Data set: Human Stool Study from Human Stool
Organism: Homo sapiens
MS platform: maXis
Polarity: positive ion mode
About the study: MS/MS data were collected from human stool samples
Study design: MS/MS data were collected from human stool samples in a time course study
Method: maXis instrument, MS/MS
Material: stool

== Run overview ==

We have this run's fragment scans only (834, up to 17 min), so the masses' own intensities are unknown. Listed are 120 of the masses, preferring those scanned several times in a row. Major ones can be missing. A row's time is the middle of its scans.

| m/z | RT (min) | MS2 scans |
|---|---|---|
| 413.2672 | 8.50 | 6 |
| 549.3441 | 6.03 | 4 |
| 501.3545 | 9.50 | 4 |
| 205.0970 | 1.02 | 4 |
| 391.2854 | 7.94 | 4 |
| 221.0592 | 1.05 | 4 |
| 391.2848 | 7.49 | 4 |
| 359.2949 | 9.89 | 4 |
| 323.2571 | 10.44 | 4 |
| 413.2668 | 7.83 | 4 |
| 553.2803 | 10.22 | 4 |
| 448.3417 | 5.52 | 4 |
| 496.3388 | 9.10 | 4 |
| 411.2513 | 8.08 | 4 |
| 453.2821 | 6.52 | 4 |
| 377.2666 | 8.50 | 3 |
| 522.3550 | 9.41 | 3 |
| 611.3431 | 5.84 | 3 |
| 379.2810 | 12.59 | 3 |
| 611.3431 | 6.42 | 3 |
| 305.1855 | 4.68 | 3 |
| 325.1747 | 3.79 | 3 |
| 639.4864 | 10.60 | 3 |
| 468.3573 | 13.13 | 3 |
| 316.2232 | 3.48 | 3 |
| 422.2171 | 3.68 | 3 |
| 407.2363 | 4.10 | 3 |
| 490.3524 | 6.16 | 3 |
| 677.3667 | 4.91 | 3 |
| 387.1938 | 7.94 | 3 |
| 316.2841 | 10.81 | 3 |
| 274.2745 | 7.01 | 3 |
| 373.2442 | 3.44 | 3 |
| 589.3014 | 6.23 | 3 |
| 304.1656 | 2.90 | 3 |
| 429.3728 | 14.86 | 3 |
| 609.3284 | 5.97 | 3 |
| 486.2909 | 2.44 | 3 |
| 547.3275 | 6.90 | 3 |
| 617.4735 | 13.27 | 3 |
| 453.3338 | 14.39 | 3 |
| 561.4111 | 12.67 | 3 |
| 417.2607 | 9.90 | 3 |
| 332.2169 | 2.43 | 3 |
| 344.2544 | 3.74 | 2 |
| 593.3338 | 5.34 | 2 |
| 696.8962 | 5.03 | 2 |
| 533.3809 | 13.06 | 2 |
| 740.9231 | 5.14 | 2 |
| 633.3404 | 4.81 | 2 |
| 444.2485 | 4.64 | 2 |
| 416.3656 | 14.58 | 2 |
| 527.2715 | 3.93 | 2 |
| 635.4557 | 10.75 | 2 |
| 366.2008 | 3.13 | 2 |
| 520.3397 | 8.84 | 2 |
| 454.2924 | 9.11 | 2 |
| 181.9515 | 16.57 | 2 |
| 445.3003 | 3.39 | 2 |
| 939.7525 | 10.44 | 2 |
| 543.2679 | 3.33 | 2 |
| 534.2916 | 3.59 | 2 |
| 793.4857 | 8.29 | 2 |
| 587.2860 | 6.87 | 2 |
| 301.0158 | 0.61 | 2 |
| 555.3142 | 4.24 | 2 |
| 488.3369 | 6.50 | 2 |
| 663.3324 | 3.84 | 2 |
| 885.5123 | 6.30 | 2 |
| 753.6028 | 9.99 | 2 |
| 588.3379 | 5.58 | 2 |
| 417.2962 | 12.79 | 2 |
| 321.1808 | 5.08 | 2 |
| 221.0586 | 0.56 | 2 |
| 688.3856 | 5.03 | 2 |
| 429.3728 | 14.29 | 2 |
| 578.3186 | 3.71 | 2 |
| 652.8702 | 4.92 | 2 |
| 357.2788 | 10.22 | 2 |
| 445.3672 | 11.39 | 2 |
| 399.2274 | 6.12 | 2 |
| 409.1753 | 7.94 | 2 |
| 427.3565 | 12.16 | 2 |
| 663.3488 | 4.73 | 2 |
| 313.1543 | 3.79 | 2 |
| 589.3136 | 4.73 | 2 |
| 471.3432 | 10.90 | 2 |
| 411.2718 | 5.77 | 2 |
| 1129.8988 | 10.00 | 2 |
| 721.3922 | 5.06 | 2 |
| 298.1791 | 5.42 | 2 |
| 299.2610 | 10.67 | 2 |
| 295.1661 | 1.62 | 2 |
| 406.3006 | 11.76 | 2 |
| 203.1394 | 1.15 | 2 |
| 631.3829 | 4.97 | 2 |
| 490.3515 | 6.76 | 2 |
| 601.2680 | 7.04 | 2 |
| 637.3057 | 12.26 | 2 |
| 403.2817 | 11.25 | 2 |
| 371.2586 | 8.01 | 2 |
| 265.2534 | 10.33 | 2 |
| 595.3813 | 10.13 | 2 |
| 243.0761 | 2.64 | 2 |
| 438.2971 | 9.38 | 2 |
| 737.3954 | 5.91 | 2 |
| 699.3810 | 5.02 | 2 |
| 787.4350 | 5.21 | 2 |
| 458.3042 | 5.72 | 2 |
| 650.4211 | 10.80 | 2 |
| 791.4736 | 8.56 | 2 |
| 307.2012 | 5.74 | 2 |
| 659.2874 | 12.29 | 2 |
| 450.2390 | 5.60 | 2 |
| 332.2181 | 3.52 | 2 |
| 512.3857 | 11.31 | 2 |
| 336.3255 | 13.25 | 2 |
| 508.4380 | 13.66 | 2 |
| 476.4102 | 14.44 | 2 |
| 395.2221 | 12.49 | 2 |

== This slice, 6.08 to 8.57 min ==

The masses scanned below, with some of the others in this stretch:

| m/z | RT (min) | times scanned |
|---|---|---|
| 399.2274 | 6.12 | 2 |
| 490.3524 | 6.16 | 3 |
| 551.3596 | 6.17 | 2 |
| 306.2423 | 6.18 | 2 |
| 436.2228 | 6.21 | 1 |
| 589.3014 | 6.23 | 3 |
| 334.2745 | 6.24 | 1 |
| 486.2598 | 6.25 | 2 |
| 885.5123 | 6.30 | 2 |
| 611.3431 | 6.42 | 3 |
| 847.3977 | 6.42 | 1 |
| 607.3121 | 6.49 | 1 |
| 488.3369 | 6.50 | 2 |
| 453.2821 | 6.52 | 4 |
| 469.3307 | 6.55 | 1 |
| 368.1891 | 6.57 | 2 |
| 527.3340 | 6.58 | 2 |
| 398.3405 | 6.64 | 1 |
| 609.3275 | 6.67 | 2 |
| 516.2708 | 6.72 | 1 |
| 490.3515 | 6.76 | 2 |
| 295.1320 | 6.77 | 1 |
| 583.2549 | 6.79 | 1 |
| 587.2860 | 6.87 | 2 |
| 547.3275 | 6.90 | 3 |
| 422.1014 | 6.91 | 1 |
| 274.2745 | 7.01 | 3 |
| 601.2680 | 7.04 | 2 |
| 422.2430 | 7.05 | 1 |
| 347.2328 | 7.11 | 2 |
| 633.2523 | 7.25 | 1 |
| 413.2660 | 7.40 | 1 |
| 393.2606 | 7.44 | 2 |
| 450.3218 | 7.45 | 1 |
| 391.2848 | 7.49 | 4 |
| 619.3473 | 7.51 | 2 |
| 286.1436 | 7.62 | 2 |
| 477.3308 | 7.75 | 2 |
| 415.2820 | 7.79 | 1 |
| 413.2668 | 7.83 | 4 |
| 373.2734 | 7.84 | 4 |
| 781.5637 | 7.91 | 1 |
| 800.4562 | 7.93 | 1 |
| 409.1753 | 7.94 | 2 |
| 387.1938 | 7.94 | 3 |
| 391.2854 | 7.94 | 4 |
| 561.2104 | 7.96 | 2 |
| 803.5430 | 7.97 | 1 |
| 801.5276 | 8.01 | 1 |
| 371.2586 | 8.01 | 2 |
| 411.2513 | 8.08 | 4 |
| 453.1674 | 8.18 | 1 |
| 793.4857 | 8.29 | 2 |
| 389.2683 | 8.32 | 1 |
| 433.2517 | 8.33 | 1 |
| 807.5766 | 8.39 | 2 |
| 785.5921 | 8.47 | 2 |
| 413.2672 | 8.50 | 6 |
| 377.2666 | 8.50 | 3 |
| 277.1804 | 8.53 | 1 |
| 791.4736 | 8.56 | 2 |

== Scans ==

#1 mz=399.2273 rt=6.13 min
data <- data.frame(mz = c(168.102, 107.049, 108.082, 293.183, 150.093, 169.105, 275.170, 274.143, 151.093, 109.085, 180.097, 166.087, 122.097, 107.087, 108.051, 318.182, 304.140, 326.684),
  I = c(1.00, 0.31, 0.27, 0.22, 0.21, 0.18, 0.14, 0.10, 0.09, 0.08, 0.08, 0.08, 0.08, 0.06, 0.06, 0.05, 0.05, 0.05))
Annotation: C23H31N2O4+; most likely C23H30N2O4 as [M+H]+. No structure assigned.
Assigned peaks:
m/z 107.049 C7H7O+
m/z 107.087 C8H11+
m/z 108.082 C7H10N+
m/z 122.097 C8H12N+
m/z 150.093 C9H12NO+
m/z 166.087 C9H12NO2+
m/z 168.102 C9H14NO2+
m/z 274.143 C16H20NO3+

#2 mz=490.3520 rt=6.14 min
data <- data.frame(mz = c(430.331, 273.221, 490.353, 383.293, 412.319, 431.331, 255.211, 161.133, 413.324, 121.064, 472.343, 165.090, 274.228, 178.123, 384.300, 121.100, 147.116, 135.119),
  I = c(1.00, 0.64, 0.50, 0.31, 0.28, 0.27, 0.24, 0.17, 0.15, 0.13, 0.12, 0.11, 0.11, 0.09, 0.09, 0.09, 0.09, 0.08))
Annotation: C29H48NO5+; most likely C29H47NO5 as [M+H]+. No structure assigned. Class: Steroids and steroid derivatives.
Possible structures for C29H47NO5 [M+H]+ (probability):
CC(=O)OC1CC(CO)CNC12OC1CC3C4CCC5CC(O)CCC5(C)C4CCC3(C)C1C2C (in silico) 0.15
CC(=O)OC1CCC2(C)C(CCC3C2CCC2(C)C3CC3OC4(NCC(CO)CC4O)C(C)C32)C1 (in silico) 0.03
not listed 0.82
Assigned peaks:
m/z 147.116 C11H15+
m/z 161.133 C12H17+
m/z 178.123 C11H16NO+
m/z 255.211 C19H27+
m/z 273.221 C19H29O+
m/z 274.228 C19H30O+•
m/z 383.293 C26H39O2+
m/z 413.324 C24H45O5+
m/z 430.331 C27H44NO3+
m/z 472.343 C29H46NO4+
m/z 490.353 precursor

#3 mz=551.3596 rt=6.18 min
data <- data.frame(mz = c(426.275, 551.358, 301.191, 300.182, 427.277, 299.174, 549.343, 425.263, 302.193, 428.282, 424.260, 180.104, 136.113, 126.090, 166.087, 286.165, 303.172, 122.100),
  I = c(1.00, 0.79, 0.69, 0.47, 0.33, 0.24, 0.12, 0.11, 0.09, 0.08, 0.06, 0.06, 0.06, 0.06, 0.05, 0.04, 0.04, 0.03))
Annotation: Best ion formula, uncertain: C32H47N4O4+.
Assigned peaks:
m/z 136.113 C9H14N+
m/z 166.087 C9H12NO2+
m/z 180.104 C10H14NO2+
m/z 300.182 C18H24N2O2+•
m/z 301.191 C18H25N2O2+
m/z 424.260 C25H34N3O3+
m/z 426.275 C25H36N3O3+
m/z 551.358 precursor

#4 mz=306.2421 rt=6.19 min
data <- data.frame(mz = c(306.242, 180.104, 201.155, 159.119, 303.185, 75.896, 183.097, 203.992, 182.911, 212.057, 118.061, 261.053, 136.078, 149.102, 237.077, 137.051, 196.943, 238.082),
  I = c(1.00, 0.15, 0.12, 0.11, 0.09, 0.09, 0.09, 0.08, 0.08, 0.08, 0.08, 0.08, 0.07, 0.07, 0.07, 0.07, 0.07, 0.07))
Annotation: Best ion formula, uncertain: C19H32NO2+.

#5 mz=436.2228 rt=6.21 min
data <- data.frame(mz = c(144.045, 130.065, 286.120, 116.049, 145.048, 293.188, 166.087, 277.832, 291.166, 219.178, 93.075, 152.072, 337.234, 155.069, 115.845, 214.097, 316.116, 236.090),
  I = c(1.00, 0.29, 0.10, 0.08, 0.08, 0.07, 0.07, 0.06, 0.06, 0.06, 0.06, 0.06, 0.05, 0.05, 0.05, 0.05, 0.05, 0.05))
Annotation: Best ion formula, uncertain: C25H30N3O4+.
Assigned peaks:
m/z 116.049 C8H6N+
m/z 130.065 C9H8N+
m/z 144.045 C9H6NO+
m/z 152.072 C8H10NO2+
m/z 166.087 C9H12NO2+
m/z 214.097 C12H12N3O+
m/z 286.120 C15H16N3O3+
m/z 293.188 C16H25N2O3+

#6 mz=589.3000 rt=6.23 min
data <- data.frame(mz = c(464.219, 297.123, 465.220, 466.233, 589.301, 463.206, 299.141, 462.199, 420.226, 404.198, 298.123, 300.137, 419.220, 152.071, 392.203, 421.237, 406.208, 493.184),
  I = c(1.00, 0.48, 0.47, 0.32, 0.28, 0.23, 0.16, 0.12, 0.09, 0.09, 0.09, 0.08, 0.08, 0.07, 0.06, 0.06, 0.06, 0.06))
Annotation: C33H41N4O6+; most likely C33H40N4O6 as [M+H]+. No structure assigned. Class: Tetrapyrroles and derivatives.
Possible structures for C33H40N4O6 [M+H]+ (probability):
CCC1=C(C)C(C=c2[nH]c(=Cc3[nH]c(CC4NC(=O)C(C)=C4CC)c(C)c3CCC(=O)O)c(CCC(=O)O)c2C)=NC1=O 0.47
not listed 0.53
Assigned peaks:
m/z 152.071 C8H10NO2+
m/z 297.123 C17H17N2O3+
m/z 298.123 C21H16NO+
m/z 299.141 C17H19N2O3+
m/z 392.203 C28H26NO+
m/z 404.198 C24H26N3O3+
m/z 463.206 C30H27N2O3+
m/z 464.219 C26H30N3O5+
m/z 466.233 C26H32N3O5+
m/z 589.301 precursor

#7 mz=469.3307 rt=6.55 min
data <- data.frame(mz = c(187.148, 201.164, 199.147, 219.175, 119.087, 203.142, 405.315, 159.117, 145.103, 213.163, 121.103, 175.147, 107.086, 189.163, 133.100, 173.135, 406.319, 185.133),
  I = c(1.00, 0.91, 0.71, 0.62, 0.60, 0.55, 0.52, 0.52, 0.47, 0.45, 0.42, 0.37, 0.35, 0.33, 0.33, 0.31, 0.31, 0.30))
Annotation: Composition C30H45O4+; not identified further. Class: Prenol lipids.
Assigned peaks:
m/z 107.086 C8H11+
m/z 119.087 C9H11+
m/z 133.100 C10H13+
m/z 159.117 C12H15+
m/z 185.133 C14H17+
m/z 187.148 C14H19+
m/z 189.163 C14H21+
m/z 201.164 C15H21+
m/z 203.142 C14H19O+
m/z 213.163 C16H21+
m/z 219.175 C15H23O+
m/z 405.315 C29H41O+

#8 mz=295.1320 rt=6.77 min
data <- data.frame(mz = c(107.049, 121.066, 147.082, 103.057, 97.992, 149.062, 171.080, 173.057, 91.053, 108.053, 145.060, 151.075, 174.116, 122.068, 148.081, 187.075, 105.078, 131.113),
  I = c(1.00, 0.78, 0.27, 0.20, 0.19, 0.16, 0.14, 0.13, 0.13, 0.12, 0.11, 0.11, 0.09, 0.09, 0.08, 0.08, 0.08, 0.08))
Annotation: Best ion formula, uncertain: C19H19O3+. A better scan would help confirm this.
Assigned peaks:
m/z 107.049 C7H7O+
m/z 121.066 C8H9O+
m/z 147.082 C10H11O+
m/z 151.075 C9H11O2+
m/z 171.080 C12H11O+
m/z 187.075 C12H11O2+

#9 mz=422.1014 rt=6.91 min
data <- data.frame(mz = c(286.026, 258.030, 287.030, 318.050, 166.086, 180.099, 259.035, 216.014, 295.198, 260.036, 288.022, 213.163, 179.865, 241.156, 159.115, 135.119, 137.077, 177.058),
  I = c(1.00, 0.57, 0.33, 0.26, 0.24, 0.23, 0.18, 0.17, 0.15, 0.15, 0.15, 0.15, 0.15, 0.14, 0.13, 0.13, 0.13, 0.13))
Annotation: Likely O-Des[2-aminoethyl]-O-carboxymethyl dehydroamlodipine, CCOC(=O)c1c(COCC(=O)O)nc(C)c(C(=O)OC)c1-c1ccccc1Cl (C20H20ClNO7, [M+H]+).

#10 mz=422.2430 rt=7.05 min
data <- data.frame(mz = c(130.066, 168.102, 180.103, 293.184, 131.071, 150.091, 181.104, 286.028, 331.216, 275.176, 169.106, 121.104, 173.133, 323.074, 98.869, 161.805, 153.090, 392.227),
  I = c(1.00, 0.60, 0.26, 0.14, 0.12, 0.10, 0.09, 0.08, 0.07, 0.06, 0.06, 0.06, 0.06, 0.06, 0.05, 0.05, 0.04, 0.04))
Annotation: C25H32N3O3+; most likely C25H31N3O3 as [M+H]+. No structure assigned.
Assigned peaks:
m/z 130.066 C9H8N+
m/z 150.091 C9H12NO+
m/z 168.102 C9H14NO2+
m/z 173.133 C13H17+
m/z 180.103 C10H14NO2+
m/z 275.176 C16H23N2O2+
m/z 331.216 C23H27N2+

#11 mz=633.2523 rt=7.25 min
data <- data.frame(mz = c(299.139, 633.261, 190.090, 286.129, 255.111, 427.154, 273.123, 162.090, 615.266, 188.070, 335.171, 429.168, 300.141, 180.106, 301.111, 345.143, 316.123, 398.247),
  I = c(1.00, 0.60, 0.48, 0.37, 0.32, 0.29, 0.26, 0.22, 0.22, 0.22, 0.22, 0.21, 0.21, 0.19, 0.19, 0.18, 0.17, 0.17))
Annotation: Best ion formula, uncertain: C33H37N4O9+. This spectrum alone may not be enough to confirm it.
Assigned peaks:
m/z 162.090 C8H10N4+•
m/z 188.070 C11H10NO2+
m/z 273.123 C15H17N2O3+
m/z 286.129 C13H20NO6+
m/z 299.139 C17H19N2O3+
m/z 633.261 precursor

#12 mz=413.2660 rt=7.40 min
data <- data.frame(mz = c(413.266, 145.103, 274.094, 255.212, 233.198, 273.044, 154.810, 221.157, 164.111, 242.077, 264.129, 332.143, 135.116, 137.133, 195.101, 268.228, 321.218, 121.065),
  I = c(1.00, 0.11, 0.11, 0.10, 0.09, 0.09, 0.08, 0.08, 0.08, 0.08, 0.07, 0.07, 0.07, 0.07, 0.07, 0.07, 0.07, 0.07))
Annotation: Best ion formula, uncertain: C24H38NaO4+.

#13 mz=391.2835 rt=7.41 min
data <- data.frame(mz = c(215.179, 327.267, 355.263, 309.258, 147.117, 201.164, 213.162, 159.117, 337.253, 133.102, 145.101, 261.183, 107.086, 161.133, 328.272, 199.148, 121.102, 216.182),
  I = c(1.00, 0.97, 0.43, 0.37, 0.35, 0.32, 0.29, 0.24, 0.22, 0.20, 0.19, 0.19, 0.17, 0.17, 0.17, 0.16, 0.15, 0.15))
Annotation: Putatively 12-Ketolithocholic acid (C24H38O4, [M+H]+): CC(CCC(=O)O)C1CCC2C3CCC4CC(O)CCC4(C)C3CC(=O)C12C. Compound class: Lipids and lipid-like molecules > Steroids and steroid derivatives.
Assigned peaks:
m/z 107.086 C8H11+
m/z 121.102 C9H13+
m/z 133.102 C10H13+
m/z 145.101 C11H13+
m/z 147.117 C11H15+
m/z 159.117 C12H15+
m/z 161.133 C12H17+
m/z 199.148 C15H19+
m/z 201.164 C15H21+
m/z 215.179 C16H23+
m/z 309.258 C23H33+
m/z 327.267 C23H35O+
m/z 337.253 C24H33O+
m/z 355.263 C24H35O2+

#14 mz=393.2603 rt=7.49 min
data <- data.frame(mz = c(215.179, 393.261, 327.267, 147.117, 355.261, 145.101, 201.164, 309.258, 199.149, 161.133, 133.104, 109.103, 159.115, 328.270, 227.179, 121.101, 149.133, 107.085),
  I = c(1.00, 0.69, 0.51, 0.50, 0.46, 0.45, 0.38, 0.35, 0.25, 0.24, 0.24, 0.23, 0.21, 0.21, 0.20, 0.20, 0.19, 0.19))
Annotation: Best ion formula, uncertain: C21H38NaO5+.
Assigned peaks:
m/z 107.085 C8H11+
m/z 121.101 C9H13+
m/z 145.101 C11H13+
m/z 147.117 C11H15+
m/z 149.133 C11H17+
m/z 161.133 C12H17+
m/z 199.149 C15H19+
m/z 201.164 C15H21+
m/z 393.261 precursor

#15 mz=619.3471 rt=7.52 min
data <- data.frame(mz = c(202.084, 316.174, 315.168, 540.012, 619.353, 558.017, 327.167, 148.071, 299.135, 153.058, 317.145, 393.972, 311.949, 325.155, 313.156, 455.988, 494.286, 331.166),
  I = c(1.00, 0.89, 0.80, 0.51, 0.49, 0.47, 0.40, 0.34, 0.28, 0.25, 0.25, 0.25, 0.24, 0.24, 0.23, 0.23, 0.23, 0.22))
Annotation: Likely Stercobilinogen, CCC1C(=O)NC(Cc2[nH]c(Cc3[nH]c(CC4NC(=O)C(C)C4CC)c(C)c3CCC(=O)O)c(CCC(=O)O)c2C)C1C (C33H48N4O6, [M+Na]+). A better scan would help confirm this.
Possible structures for C33H48N4O6 [M+Na]+ (probability):
Stercobilinogen, CCC1C(=O)NC(Cc2[nH]c(Cc3[nH]c(CC4NC(=O)C(C)C4CC)c(C)c3CCC(=O)O)c(CCC(=O)O)c2C)C1C 0.70
not listed 0.30
Assigned peaks:
m/z 148.071 C4H10N3O3+
m/z 153.058 C11H7N+•
m/z 202.084 C10H13NNaO2+
m/z 494.286 C28H41NNaO5+
m/z 619.353 precursor

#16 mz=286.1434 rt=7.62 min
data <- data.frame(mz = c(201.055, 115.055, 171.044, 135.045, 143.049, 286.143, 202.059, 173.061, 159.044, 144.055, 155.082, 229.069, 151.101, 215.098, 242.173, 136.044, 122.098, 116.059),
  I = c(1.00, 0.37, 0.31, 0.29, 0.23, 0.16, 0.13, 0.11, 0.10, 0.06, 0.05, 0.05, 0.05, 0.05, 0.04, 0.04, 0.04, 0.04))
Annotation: Formula C17H19NO3, ion [M+H]+. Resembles Piperine (c1cc2c(cc1C=CC=CC(=O)N1CCCCC1)OCO2) but not peak for peak; possibly an isomer. Compound class: Alkaloids and derivatives.
Assigned peaks:
m/z 115.055 C9H7+
m/z 135.045 C8H7O2+
m/z 143.049 C10H7O+
m/z 159.044 C10H7O2+
m/z 171.044 C11H7O2+
m/z 173.061 C11H9O2+
m/z 201.055 C12H9O3+
m/z 286.143 precursor

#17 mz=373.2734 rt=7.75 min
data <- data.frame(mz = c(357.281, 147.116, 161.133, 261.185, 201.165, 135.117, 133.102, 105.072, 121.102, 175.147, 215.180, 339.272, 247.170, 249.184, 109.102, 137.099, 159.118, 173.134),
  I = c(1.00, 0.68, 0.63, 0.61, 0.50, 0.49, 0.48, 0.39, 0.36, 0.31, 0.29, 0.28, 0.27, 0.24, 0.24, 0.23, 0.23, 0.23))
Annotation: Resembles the [M+H-H2O]+ spectrum of Isodeoxycholic acid (CC(CCC(=O)O)C1CCC2C3C(O)CC4CCCCC4(C)C3CC(O)C12C, m/z 375.2894); the precursor differs by -H2. Ion formula C24H37O3+. The formula is firmer than the structure.
Assigned peaks:
m/z 109.102 C8H13+
m/z 121.102 C9H13+
m/z 133.102 C10H13+
m/z 135.117 C10H15+
m/z 147.116 C11H15+
m/z 159.118 C12H15+
m/z 161.133 C12H17+
m/z 173.134 C13H17+
m/z 175.147 C13H19+
m/z 201.165 C15H21+
m/z 215.180 C16H23+
m/z 247.170 C16H23O2+
m/z 249.184 C16H25O2+
m/z 261.185 C17H25O2+

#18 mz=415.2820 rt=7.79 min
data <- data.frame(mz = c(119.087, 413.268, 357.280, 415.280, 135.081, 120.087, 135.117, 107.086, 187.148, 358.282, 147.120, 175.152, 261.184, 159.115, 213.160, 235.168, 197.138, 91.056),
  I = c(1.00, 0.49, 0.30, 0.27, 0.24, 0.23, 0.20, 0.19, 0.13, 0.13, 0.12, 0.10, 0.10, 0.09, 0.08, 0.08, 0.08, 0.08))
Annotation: C24H40NaO4+; most likely C24H40O4 as [M+Na]+. No structure assigned. Class: Steroids and steroid derivatives.
Possible structures for C24H40O4 [M+Na]+ (probability):
Deoxycholic acid, CC(CCC(=O)O)C1CCC2C3CCC4CC(O)CCC4(C)C3CC(O)C12C 0.20
CC(CCC(=O)O)C1CCC2C3CCC4CC(O)CCC4(C)C3C(O)CC12C 0.13
1beta,3alpha-Dihydroxy-5beta-cholan-24-oic Acid, CC(CCC(=O)O)C1CCC2C3CCC4CC(O)CC(O)C4(C)C3CCC12C 0.12
11beta,12beta-Dihydroxy-5beta-cholan-24-oic Acid, CC(CCC(=O)O)C1CCC2C3CCC4CCCCC4(C)C3C(O)C(O)C12C 0.11
CC(CCC(=O)O)C1CCC2C1C(C)CC1C2C(O)CC2CC(O)CCC21C 0.08
not listed 0.36
Assigned peaks:
m/z 107.086 C8H11+
m/z 119.087 C9H11+
m/z 135.081 C9H11O+
m/z 135.117 C10H15+
m/z 187.148 C14H19+
m/z 415.280 precursor

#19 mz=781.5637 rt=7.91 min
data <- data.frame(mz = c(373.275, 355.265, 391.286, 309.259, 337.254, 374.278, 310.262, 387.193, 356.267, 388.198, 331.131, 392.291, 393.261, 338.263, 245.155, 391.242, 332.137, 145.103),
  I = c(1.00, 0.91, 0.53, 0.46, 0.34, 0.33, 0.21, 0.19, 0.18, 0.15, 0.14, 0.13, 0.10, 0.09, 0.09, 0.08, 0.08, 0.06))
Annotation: Composition C48H77O8+; not identified further. Class: Steroids and steroid derivatives.
Assigned peaks:
m/z 245.155 C16H21O2+
m/z 309.259 C23H33+
m/z 337.254 C24H33O+
m/z 355.265 C24H35O2+
m/z 373.275 C24H37O3+
m/z 391.242 C30H31+
m/z 391.286 C24H39O4+
m/z 393.261 C30H33+

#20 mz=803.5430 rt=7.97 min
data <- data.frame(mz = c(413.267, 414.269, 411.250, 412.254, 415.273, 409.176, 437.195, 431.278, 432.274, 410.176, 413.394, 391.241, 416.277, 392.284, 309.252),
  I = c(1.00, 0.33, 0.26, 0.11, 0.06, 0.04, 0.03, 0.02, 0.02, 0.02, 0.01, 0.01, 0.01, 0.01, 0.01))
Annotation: Composition C48H76NaO8+; not identified further. Class: Steroids and steroid derivatives.
Assigned peaks:
m/z 411.250 C24H36NaO4+

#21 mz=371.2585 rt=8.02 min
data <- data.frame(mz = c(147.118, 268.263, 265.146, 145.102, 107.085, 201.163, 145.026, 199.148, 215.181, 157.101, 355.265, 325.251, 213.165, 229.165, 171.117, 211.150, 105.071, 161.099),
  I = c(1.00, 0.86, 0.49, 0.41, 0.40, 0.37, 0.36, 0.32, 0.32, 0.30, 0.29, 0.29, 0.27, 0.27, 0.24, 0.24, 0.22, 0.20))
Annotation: Composition C24H35O3+; not identified further.

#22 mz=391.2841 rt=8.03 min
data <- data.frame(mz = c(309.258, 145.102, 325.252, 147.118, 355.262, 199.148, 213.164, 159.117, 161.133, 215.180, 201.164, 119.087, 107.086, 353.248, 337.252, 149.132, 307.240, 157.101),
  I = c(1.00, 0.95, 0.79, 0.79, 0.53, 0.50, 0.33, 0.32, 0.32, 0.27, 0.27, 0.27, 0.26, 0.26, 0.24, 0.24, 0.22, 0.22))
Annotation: [M+H]+ of C24H38O4. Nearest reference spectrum 12-Ketolithocholic acid, CC(CCC(=O)O)C1CCC2C3CCC4CC(O)CCC4(C)C3CC(=O)C12C; the fit is partial, so an isomer is as likely. Class: Lipids and lipid-like molecules > Steroids and steroid derivatives.
Assigned peaks:
m/z 107.086 C8H11+
m/z 119.087 C9H11+
m/z 145.102 C11H13+
m/z 147.118 C11H15+
m/z 149.132 C11H17+
m/z 157.101 C12H13+
m/z 159.117 C12H15+
m/z 161.133 C12H17+
m/z 199.148 C15H19+
m/z 201.164 C15H21+
m/z 213.164 C16H21+
m/z 215.180 C16H23+
m/z 309.258 C23H33+
m/z 337.252 C24H33O+
m/z 355.262 C24H35O2+

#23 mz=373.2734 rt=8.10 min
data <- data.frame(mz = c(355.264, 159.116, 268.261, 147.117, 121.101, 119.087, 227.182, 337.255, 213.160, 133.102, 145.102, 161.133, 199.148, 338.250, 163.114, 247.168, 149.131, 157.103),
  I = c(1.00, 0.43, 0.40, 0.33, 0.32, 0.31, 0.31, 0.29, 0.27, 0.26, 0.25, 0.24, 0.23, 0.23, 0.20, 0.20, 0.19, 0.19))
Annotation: C24H37O3+; most likely C24H40O5 as [M+H-2H2O]+. No structure assigned. Class: Steroids and steroid derivatives.
Assigned peaks:
m/z 119.087 C9H11+
m/z 121.101 C9H13+
m/z 133.102 C10H13+
m/z 145.102 C11H13+
m/z 147.117 C11H15+
m/z 157.103 C12H13+
m/z 159.116 C12H15+
m/z 161.133 C12H17+
m/z 199.148 C15H19+
m/z 247.168 C16H23O2+
m/z 337.255 C24H33O+
m/z 355.264 C24H35O2+

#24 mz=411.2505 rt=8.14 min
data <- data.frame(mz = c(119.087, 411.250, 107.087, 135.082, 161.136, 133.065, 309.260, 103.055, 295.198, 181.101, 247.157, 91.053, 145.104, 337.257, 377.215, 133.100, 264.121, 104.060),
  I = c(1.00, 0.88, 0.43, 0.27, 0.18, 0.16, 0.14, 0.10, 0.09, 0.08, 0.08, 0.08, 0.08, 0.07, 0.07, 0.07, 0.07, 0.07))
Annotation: Composition C24H36NaO4+; not identified further. Class: Steroids and steroid derivatives. This ion alone may not settle the call.
Assigned peaks:
m/z 91.053 C7H7+
m/z 103.055 C8H7+
m/z 119.087 C9H11+
m/z 133.065 C9H9O+
m/z 135.082 C9H11O+
m/z 181.101 C14H13+
m/z 309.260 C23H33+
m/z 411.250 precursor

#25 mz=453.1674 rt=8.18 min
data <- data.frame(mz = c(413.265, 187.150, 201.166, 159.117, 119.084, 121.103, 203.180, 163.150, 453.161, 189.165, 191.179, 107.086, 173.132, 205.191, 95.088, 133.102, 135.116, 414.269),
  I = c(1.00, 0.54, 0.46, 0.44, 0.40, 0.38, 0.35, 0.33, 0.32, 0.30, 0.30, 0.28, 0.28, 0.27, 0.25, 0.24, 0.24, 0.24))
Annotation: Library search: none. No formula scored well. By mass alone: 173.132 C13H17+, 159.117 C12H15+, 133.102 C10H13+, 107.086 C8H11+.

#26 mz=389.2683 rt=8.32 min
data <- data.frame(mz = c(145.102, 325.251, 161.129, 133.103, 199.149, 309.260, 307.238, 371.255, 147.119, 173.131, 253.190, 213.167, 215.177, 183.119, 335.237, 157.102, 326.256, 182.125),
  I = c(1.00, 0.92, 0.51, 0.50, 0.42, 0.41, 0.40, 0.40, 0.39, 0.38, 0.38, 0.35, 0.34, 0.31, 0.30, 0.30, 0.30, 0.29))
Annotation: C24H37O4+; most likely C24H36O4 as [M+H]+. No structure assigned.

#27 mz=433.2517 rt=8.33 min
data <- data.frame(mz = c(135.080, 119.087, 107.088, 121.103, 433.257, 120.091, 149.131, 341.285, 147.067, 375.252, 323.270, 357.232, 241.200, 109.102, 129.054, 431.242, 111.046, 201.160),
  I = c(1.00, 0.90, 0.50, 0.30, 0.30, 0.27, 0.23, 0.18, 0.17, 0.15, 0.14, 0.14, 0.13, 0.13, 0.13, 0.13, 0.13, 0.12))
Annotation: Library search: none. No formula scored well. By mass alone: 119.087 C9H11+, 109.102 C8H13+.

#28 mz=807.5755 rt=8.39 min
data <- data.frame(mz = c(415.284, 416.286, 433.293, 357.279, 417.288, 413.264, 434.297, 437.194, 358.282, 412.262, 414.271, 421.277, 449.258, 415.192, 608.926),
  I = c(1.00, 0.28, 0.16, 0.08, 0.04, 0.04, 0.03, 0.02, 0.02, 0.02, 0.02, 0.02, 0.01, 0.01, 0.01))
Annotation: Composition C48H80NaO8+; not identified further. Class: Steroids and steroid derivatives.

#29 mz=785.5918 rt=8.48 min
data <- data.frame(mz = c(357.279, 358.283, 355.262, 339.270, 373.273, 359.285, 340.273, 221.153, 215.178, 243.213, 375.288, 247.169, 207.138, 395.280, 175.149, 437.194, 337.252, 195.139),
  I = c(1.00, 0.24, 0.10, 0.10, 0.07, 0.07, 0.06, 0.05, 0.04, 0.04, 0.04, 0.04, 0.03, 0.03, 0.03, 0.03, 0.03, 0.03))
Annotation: Composition C48H81O8+; not identified further. Class: Steroids and steroid derivatives.
Assigned peaks:
m/z 221.153 C14H21O2+
m/z 339.270 C24H35O+
m/z 355.262 C24H35O2+
m/z 357.279 C24H37O2+
m/z 373.273 C24H37O3+

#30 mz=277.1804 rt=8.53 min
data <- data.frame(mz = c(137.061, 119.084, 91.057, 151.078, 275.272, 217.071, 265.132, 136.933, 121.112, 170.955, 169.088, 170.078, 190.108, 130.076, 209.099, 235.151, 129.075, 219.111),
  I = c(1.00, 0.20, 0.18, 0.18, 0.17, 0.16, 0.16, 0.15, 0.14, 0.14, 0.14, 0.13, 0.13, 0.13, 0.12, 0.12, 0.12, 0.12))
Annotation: Best ion formula, uncertain: C17H25O3+. Much of the strong signal is not assigned to this ion.

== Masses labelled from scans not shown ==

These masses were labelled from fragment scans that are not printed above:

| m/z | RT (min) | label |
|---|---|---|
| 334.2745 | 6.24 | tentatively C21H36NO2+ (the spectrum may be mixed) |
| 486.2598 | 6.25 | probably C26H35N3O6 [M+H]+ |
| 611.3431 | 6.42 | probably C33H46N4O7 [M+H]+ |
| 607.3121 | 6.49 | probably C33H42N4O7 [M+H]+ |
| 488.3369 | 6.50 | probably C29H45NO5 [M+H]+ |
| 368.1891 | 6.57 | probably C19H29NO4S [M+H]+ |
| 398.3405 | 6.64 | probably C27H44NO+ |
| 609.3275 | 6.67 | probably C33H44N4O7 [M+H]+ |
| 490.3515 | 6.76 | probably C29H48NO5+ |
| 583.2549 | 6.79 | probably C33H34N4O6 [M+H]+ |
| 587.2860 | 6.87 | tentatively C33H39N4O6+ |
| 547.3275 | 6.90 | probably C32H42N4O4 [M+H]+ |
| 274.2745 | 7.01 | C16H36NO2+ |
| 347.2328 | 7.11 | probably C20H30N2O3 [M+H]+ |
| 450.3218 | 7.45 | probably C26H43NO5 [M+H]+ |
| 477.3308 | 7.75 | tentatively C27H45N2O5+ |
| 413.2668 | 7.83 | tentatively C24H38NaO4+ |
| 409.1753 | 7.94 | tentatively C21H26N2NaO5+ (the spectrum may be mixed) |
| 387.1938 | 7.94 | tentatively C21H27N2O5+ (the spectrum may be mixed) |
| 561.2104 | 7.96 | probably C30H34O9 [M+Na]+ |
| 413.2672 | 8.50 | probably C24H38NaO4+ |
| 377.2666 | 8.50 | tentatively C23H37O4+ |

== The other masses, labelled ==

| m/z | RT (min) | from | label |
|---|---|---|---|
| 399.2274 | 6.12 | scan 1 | probably C23H30N2O4 [M+H]+ |
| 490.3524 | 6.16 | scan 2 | probably C29H47NO5 [M+H]+ |
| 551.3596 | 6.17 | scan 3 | tentatively C32H47N4O4+ |
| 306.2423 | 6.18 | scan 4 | tentatively C19H32NO2+ |
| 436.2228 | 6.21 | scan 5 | tentatively C25H30N3O4+ |
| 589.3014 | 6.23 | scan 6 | probably C33H40N4O6 [M+H]+ |
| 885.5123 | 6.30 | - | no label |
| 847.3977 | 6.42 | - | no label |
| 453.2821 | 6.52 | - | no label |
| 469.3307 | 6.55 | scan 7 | C30H45O4+ |
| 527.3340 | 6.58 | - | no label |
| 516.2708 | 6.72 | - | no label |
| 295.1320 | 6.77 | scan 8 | tentatively C19H19O3+ |
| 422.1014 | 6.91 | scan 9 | likely O-Des[2-aminoethyl]-O-carboxymethyl dehydroamlodipine, C20H20ClNO7 [M+H]+ |
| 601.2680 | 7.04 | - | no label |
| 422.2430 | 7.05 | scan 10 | probably C25H31N3O3 [M+H]+ |
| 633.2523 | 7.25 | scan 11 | tentatively C33H37N4O9+ |
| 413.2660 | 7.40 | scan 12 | tentatively C24H38NaO4+ |
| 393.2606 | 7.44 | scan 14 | tentatively C21H38NaO5+ |
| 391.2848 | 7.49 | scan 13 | putatively 12-Ketolithocholic acid, C24H38O4 [M+H]+ |
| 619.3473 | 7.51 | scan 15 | likely Stercobilinogen, C33H48N4O6 [M+Na]+ |
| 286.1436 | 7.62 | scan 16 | tentatively Piperine or an isomer, C17H19NO3 [M+H]+ |
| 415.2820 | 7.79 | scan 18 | probably C24H40O4 [M+Na]+ |
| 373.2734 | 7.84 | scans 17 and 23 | probably C24H40O5 [M+H-2H2O]+ |
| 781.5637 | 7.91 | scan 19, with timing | probably [2M+H]+ of the molecule that gives 391.2854 (tentatively 12-Ketolithocholic acid or an isomer) |
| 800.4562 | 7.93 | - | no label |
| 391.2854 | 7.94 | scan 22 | tentatively 12-Ketolithocholic acid or an isomer, C24H38O4 [M+H]+ |
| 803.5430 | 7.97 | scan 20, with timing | probably [2M+Na]+ of the molecule that gives 391.2854 (tentatively 12-Ketolithocholic acid or an isomer) |
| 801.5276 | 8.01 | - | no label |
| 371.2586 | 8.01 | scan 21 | probably C24H35O3+ |
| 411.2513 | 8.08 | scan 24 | probably C24H36NaO4+ |
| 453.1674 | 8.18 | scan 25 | no label |
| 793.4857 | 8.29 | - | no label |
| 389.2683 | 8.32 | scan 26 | probably C24H36O4 [M+H]+ |
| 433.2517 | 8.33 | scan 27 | no label |
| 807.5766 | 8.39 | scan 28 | C48H80NaO8+ |
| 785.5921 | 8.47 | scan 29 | C48H81O8+ |
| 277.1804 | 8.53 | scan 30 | tentatively C17H25O3+ (the spectrum may be mixed) |
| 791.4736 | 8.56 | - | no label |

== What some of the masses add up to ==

- At 7.94 min, 3 masses probably come from one molecule, tentatively 12-Ketolithocholic acid or an isomer (C24H38O4): 391.2854 [M+H]+, 781.5637 [2M+H]+ and 803.5430 [2M+Na]+.